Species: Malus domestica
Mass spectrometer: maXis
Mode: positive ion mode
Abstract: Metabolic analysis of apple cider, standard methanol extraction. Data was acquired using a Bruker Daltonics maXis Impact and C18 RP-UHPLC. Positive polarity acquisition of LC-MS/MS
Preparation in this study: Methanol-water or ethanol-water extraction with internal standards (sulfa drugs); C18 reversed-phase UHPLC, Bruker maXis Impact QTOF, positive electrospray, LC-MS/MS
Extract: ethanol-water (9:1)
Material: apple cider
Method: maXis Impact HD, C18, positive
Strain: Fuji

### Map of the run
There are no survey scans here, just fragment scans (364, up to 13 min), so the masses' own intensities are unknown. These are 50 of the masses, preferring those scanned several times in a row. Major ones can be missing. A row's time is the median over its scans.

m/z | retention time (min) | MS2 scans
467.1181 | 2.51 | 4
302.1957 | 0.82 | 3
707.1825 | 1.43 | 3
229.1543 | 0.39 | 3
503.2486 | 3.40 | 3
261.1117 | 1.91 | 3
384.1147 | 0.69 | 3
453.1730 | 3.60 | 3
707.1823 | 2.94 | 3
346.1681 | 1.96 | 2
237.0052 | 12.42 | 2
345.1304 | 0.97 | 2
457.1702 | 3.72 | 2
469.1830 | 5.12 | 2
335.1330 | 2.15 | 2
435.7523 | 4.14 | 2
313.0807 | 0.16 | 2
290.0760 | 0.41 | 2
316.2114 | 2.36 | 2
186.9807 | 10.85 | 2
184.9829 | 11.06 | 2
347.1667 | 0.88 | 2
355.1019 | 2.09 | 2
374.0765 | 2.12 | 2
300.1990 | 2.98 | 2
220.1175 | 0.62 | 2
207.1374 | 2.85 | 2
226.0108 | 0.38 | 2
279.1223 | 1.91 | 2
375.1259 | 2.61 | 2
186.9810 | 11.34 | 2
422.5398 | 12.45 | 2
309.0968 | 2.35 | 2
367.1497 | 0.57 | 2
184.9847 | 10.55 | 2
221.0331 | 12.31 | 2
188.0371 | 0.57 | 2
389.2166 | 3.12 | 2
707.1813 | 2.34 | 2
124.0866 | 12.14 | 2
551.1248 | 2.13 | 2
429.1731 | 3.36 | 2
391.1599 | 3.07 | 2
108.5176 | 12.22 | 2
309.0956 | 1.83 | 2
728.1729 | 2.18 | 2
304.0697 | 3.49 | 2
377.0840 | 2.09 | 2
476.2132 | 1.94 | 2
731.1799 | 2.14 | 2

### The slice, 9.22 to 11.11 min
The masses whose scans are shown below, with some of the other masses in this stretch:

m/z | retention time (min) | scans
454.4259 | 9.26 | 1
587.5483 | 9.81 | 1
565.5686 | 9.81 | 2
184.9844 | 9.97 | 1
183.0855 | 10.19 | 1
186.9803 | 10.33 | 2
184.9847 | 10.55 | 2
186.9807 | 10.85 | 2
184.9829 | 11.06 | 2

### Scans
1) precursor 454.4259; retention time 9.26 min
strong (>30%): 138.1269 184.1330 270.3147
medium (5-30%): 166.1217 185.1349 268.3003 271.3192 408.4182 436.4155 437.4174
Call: Tentatively 10-(octadecylamino)-10-oxodecanoic acid, CCCCCCCCCCCCCCCCCCNC(=O)CCCCCCCCC(=O)O or a related isomer (C28H55NO3, [M+H]+). Class: Fatty Acyls.
Peaks:
m/z 138.1269 C9H16N+
m/z 166.1217 C10H16NO+
m/z 184.1330 C10H18NO2+
m/z 268.3003 C18H38N+ (C10H18O3 lost)
m/z 270.3147 C18H40N+ (C10H16O3 lost)
m/z 408.4182 C27H54NO+ (CH2O2 lost)
m/z 436.4155 C28H54NO2+ (H2O lost)

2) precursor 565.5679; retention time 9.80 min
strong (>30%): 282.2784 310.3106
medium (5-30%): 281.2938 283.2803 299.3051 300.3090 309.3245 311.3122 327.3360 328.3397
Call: [M+H]+ of C36H72N2O2; probably N-[2-(hexadecanoylamino)ethyl]octadecanamide, CCCCCCCCCCCCCCCCCC(=O)NCCNC(=O)CCCCCCCCCCCCCCC or a near isomer. Class: Fatty Acyls.
Peaks:
m/z 281.2938 C18H37N2+
m/z 282.2784 C18H36NO+
m/z 299.3051 C18H39N2O+
m/z 309.3245 C20H41N2+
m/z 310.3106 C20H40NO+
m/z 327.3360 C20H43N2O+

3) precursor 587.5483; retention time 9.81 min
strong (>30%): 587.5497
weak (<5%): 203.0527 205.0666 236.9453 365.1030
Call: Comes out with scan 2, and the two masses fit one molecule, C36H72N2O2, as [M+H]+ there and [M+Na]+ here. That would make the ion C36H72N2NaO2+.

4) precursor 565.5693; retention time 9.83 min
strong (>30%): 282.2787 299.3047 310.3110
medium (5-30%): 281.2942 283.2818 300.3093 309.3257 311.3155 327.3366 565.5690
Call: [M+H]+ of C36H72N2O2; probably N-[2-(hexadecanoylamino)ethyl]octadecanamide, CCCCCCCCCCCCCCCCCC(=O)NCCNC(=O)CCCCCCCCCCCCCCC or a near isomer. Class: Fatty Acyls.
Peaks:
m/z 281.2942 C18H37N2+
m/z 282.2787 C18H36NO+
m/z 299.3047 C18H39N2O+
m/z 309.3257 C20H41N2+
m/z 310.3110 C20H40NO+
m/z 327.3366 C20H43N2O+
m/z 565.5690 C36H73N2O2+ (precursor)

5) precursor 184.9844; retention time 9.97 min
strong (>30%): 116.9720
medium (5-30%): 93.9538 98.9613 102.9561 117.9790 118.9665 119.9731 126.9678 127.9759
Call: Likely inorganic or metal-containing ion.

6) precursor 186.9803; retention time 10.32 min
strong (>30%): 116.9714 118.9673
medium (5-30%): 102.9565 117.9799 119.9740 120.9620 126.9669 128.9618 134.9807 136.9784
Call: Likely inorganic or metal-containing ion.

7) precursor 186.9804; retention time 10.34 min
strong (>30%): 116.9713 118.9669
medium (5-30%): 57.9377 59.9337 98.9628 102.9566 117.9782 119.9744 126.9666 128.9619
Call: Likely inorganic or metal-containing ion.

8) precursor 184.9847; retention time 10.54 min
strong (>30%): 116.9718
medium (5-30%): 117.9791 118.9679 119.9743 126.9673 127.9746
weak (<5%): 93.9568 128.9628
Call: Likely inorganic or metal-containing ion.

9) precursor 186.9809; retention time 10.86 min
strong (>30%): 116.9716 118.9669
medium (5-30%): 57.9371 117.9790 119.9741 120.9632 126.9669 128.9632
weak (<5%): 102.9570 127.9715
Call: Likely inorganic or metal-containing ion.

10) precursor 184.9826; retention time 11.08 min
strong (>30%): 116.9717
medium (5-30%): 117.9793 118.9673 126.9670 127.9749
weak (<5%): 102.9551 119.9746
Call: Likely inorganic or metal-containing ion.

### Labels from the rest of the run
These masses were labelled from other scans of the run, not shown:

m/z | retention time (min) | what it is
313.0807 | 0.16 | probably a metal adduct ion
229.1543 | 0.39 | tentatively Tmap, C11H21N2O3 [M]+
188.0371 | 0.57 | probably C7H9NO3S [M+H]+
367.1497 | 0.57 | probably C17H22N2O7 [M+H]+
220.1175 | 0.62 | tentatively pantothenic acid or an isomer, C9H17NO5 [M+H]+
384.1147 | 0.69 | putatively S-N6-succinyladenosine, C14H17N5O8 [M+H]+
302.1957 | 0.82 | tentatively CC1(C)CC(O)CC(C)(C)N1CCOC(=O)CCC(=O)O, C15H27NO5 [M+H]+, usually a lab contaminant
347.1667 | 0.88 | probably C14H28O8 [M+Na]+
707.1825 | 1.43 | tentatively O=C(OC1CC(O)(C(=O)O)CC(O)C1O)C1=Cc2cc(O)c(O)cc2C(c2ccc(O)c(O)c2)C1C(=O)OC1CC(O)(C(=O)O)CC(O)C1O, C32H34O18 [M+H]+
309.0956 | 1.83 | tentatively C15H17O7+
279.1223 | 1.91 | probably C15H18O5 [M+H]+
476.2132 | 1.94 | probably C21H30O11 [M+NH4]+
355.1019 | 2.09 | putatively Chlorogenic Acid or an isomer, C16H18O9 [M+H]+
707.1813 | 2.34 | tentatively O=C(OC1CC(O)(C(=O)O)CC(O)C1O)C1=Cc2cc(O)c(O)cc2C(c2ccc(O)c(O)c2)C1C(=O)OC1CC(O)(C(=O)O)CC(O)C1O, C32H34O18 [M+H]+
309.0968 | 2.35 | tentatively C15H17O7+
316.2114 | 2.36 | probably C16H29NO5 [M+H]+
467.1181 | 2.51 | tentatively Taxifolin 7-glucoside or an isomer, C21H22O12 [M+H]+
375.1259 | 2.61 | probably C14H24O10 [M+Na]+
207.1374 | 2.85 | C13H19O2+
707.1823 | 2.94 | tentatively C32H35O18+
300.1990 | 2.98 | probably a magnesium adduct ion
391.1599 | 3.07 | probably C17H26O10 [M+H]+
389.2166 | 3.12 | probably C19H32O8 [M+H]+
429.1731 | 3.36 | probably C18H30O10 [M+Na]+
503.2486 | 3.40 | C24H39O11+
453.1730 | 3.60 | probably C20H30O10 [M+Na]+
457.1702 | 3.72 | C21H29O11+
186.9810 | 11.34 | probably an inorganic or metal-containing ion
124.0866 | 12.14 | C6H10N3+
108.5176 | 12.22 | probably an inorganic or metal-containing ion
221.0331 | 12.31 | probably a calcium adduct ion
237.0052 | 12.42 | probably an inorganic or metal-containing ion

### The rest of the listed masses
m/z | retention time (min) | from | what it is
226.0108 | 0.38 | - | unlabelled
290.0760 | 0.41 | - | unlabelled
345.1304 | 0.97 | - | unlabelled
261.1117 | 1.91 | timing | probably [M+H-H2O]+ of the molecule that gives 279.1223 (C15H18O5)
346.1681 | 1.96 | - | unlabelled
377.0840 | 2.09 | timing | probably [M+Na]+ of the molecule that gives 355.1019 (putatively Chlorogenic Acid or an isomer)
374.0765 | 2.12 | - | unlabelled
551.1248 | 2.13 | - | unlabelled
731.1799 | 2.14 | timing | probably [2M+Na]+ of the molecule that gives 355.1019 (putatively Chlorogenic Acid or an isomer)
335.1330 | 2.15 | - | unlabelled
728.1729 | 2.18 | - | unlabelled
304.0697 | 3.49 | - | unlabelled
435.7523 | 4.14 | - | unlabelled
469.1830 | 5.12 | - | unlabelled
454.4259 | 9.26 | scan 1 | tentatively 10-(octadecylamino)-10-oxodecanoic acid or an isomer, C28H55NO3 [M+H]+, usually a lab contaminant
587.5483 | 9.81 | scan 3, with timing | probably [M+Na]+ of the molecule that gives 565.5686 (likely N-[2-(hexadecanoylamino)ethyl]octadecanamide or an isomer), usually a lab contaminant
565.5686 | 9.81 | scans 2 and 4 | likely N-[2-(hexadecanoylamino)ethyl]octadecanamide or an isomer, C36H72N2O2 [M+H]+, usually a lab contaminant
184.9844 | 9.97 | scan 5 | probably an inorganic or metal-containing ion
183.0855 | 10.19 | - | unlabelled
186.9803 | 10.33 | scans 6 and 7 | probably an inorganic or metal-containing ion
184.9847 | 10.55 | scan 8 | probably an inorganic or metal-containing ion
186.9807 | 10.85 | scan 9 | probably an inorganic or metal-containing ion
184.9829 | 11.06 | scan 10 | probably an inorganic or metal-containing ion
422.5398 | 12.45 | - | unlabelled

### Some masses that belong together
- At 1.91 min, 2 masses probably come from one molecule, C15H18O5: 279.1223 [M+H]+ and 261.1117 [M+H-H2O]+.
- At 2.09 min, 3 masses probably come from one molecule, putatively Chlorogenic Acid or an isomer (C16H18O9): 355.1019 [M+H]+, 377.0840 [M+Na]+ and 731.1799 [2M+Na]+.
- At 9.81 min, 2 masses probably come from one molecule, likely N-[2-(hexadecanoylamino)ethyl]octadecanamide or an isomer (C36H72N2O2), usually a lab contaminant: 565.5686 [M+H]+ and 587.5483 [M+Na]+.